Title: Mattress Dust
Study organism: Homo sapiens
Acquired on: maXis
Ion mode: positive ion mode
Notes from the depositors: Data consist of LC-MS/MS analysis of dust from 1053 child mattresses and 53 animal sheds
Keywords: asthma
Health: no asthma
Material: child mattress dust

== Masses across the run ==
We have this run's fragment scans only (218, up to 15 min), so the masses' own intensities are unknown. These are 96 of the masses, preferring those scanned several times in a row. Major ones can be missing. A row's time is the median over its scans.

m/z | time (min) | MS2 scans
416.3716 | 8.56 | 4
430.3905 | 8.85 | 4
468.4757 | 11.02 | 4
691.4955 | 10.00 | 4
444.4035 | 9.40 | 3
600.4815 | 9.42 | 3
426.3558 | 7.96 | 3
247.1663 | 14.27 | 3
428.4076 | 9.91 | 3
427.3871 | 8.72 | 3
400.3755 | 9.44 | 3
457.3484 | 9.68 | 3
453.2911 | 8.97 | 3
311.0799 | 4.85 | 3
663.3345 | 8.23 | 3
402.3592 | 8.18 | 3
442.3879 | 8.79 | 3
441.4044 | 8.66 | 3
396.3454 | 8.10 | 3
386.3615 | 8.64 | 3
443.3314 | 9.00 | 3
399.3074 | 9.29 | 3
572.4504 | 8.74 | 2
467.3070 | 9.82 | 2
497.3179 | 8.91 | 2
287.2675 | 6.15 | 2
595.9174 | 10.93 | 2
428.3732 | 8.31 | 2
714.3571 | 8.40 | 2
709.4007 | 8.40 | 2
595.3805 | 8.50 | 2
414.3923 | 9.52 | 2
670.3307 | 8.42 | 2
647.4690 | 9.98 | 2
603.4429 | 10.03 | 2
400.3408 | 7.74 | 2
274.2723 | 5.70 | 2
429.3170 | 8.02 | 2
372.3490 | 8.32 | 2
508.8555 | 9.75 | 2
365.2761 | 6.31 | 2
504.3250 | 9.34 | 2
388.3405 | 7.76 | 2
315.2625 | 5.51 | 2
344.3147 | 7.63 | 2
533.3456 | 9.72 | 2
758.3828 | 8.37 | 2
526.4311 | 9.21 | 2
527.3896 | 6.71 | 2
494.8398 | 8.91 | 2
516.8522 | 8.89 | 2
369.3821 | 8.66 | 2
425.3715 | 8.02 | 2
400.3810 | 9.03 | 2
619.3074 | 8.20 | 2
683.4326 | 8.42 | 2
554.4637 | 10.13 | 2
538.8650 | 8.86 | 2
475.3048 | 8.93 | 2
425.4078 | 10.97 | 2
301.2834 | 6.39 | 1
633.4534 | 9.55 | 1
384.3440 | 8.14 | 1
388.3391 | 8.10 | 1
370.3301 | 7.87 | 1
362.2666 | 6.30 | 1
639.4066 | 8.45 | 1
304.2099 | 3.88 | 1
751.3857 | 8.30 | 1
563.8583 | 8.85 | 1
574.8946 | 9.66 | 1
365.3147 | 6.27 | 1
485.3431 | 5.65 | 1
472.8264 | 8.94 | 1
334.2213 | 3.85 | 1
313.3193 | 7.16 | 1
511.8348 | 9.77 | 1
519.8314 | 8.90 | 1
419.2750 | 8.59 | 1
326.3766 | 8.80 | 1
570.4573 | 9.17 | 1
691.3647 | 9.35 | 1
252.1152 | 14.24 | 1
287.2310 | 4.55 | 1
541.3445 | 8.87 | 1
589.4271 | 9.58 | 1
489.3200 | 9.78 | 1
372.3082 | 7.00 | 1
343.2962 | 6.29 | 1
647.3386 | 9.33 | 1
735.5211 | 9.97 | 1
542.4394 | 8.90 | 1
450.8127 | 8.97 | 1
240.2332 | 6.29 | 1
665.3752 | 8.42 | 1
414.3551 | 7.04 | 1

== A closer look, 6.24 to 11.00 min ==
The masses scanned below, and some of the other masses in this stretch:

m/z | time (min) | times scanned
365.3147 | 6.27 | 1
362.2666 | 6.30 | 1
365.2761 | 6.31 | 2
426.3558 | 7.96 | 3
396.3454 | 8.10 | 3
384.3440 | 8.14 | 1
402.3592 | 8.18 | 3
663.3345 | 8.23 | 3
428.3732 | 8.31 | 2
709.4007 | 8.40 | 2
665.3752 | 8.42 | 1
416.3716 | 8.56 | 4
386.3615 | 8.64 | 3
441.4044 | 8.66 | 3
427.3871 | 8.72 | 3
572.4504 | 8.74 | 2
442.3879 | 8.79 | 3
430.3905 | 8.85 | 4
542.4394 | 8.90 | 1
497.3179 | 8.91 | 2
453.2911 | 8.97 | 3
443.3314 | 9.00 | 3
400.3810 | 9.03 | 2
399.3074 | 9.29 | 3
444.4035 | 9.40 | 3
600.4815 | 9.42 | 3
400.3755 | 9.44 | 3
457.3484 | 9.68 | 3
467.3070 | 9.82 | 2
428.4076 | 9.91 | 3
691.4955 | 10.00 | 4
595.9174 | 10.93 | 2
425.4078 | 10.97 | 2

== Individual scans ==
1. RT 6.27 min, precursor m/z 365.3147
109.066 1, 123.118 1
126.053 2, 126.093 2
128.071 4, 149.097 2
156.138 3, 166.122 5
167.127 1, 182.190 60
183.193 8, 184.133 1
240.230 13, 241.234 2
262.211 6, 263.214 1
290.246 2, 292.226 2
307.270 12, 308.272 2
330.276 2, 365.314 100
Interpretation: Ion C22H41N2O2+, likely [M+H]+ of C22H40N2O2; structure open. Confidence 0.94.
Chance of each structure for C22H40N2O2 [M+H]+:
- CC1(C)CC2(CC(C)(C)N1)OC1(CCCCCCCCCCC1)NC2=O (0.18)
- CCCCCCN1C(=O)C2(CC(C)(C)NC(C)(C)C2)OC12CCCCC2 (0.11)
- CC1(C)CC2(CC(C)(C)N1)OC(C1CCCCCCCCCC1)NC2=O (0.07)
- CCCCCCCCC1CC2(C1)NC(=O)C1(CC(C)(C)NC(C)(C)C1)O2 (0.05)
- CC1(C)NCCC2(OC3(CCCCCCCCCCC3)NC2=O)C1(C)C (0.04)
- other (0.55)
Peaks:
- 365.314: C22H41N2O2+ (precursor)
- 240.230: C15H30NO+
- 182.190: C12H24N+
- 166.122: C10H16NO+
- 156.138: C9H18NO+
- 128.071: C6H10NO2+

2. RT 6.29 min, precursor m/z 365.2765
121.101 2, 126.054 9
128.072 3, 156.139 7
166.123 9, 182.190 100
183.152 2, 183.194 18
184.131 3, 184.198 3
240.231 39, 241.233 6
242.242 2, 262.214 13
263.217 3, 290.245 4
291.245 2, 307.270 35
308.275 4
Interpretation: [M+Na]+ of C19H38N2O3; probably Lauramidopropyl betaine, CCCCCCCCCCCC(=O)NCCC[N+](C)(C)CC(=O)[O-] or a near isomer. Confidence 0.77.
Peaks:
- 307.270: C17H36N2NaO+ (C2H2O2 lost)
- 240.231: C15H30NO+
- 182.190: C12H24N+
- 166.123: C10H16NO+
- 156.139: C9H18NO+

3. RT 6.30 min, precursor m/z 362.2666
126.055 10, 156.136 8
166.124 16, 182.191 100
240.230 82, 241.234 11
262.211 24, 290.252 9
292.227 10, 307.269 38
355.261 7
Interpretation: Composition C20H37NNaO3+; not identified further. This ion alone may not settle the call. Confidence 0.93.
Peaks:
- 262.211: C15H29NNaO+
- 240.230: C15H30NO+
- 182.191: C12H24N+
- 166.124: C10H16NO+
- 126.055: C6H8NO2+

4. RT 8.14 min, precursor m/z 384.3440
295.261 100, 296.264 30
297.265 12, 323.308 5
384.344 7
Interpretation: Composition C23H46NO3+; not identified further. Confidence 0.95.
Peaks:
- 384.344: C23H46NO3+ (precursor)
- 295.261: C19H35O2+ (C4H11NO lost)

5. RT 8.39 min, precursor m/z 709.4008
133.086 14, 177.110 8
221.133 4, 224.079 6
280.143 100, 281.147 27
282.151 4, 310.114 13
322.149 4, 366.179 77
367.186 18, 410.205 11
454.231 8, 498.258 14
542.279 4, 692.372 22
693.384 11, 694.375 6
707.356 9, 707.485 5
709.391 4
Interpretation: Ranked ion formulas (unconfirmed): C35H57N4O11+, score 0.17. Mass differences fit NH3 to 692.372.

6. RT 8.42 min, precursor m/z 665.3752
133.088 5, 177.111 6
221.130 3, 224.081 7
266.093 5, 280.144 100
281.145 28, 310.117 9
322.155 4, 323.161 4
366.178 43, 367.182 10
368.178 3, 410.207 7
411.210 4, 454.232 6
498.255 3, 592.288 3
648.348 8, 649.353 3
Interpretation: Ranked ion formulas (unconfirmed): C33H53N4O10+, score 0.18.

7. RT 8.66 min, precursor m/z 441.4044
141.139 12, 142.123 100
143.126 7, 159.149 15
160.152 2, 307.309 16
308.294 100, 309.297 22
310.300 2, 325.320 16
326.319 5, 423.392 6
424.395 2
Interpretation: Tentatively N-[2-(hexanoylamino)ethyl]-12-hydroxyoctadecanamide, CCCCCCC(O)CCCCCCCCCCC(=O)NCCNC(=O)CCCCC or a related isomer (C26H52N2O3, [M+H]+). Confidence 0.57. Class: Fatty Acyls.
Peaks:
- 423.392: C26H51N2O2+ (H2O lost)
- 325.320: C20H41N2O+
- 308.294: C20H38NO+
- 307.309: C20H39N2+
- 159.149: C8H19N2O+
- 142.123: C8H16NO+
- 141.139: C8H17N2+

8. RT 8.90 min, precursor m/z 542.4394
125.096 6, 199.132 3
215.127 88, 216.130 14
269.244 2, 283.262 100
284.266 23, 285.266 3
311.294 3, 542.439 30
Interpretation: Best ion formula, uncertain: C31H60NO6+. Confidence 0.67.
Chance of each structure for C31H60NO6 [M]+:
- CCCCCCCCCCCCCCCC(=O)OCC[N+](C)(C)CCOC(=O)CCCCCCCC(=O)O (in silico) (0.15)
- other (0.85)
Peaks:
- 542.439: C31H60NO6+ (precursor)
- 283.262: C18H35O2+
- 215.127: C11H19O4+
- 125.096: C8H13O+

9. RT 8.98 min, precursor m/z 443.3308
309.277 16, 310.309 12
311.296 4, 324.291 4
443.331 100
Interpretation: Ion C23H48NaO6+, likely [M+Na]+ of C23H48O6; structure open. This ion alone may not settle the call. Confidence 0.82.
Peaks:
- 443.331: C23H48NaO6+ (precursor)
- 311.296: C20H39O2+

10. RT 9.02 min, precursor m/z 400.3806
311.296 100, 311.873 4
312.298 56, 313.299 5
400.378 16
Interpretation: Tentatively 2-hydroxyethyl-dimethyl-(2-octadecanoyloxyethyl)azanium, CCCCCCCCCCCCCCCCCC(=O)OCC[N+](C)(C)CCO or a related isomer (C24H50NO3, [M]+). Confidence 0.59.
Peaks:
- 400.378: C24H50NO3+ (precursor)
- 311.296: C20H39O2+ (C4H11NO lost)

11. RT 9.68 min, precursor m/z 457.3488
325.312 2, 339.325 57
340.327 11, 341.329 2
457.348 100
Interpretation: Ion C24H50NaO6+, likely [M+Na]+ of C24H50O6; structure open. This ion alone may not settle the call. Confidence 0.93.
Peaks:
- 457.348: C24H50NaO6+ (precursor)
- 339.325: C22H43O2+

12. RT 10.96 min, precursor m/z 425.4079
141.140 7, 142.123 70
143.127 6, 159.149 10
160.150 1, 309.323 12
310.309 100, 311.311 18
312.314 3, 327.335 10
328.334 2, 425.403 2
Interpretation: Ion C26H53N2O2+, likely [M+H]+ of C26H52N2O2; structure open. Confidence 0.90.
Chance of each structure for C26H52N2O2 [M+H]+:
- CCCCCCCCCCCCCCCCCC(=O)NCCNC(=O)CCCCC (in silico) (0.11)
- other (0.89)
Peaks:
- 327.335: C20H43N2O+ (C6H10O lost)
- 310.309: C20H40NO+
- 309.323: C20H41N2+
- 159.149: C8H19N2O+
- 142.123: C8H16NO+
- 141.140: C8H17N2+

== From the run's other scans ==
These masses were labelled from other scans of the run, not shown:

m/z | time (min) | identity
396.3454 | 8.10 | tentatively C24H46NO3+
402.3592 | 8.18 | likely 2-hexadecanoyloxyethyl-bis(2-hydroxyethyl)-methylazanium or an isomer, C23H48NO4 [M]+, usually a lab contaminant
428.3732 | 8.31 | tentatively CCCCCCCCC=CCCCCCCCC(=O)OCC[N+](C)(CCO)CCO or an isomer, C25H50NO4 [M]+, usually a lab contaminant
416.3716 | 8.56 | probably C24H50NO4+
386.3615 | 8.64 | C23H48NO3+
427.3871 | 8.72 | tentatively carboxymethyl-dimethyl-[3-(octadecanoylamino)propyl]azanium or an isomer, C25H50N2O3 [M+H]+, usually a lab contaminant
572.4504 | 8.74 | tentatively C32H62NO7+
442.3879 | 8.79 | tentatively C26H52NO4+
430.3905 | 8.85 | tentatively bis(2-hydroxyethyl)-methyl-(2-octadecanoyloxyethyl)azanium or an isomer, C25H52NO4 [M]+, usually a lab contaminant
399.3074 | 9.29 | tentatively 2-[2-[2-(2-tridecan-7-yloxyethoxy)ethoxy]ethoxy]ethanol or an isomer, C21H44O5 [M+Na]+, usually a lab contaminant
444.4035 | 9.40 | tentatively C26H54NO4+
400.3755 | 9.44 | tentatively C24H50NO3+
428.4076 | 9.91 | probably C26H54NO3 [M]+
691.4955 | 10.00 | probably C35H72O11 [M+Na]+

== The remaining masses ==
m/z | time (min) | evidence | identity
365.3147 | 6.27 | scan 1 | probably C22H40N2O2 [M+H]+
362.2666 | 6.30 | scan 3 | probably C20H37NNaO3+
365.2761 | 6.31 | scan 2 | likely Lauramidopropyl betaine or an isomer, C19H38N2O3 [M+Na]+, usually a lab contaminant
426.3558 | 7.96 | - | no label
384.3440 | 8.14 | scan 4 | C23H46NO3+
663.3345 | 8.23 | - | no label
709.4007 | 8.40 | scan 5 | no label
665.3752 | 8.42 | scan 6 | no label
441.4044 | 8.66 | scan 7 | tentatively N-[2-(hexanoylamino)ethyl]-12-hydroxyoctadecanamide or an isomer, C26H52N2O3 [M+H]+
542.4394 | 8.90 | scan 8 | tentatively C31H60NO6+
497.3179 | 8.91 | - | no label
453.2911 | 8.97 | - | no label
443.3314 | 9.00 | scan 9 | probably C23H48O6 [M+Na]+
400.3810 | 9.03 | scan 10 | tentatively 2-hydroxyethyl-dimethyl-(2-octadecanoyloxyethyl)azanium or an isomer, C24H50NO3 [M]+, usually a lab contaminant
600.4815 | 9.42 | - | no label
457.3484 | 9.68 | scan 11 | probably C24H50O6 [M+Na]+
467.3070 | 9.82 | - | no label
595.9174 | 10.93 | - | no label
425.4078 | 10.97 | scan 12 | probably C26H52N2O2 [M+H]+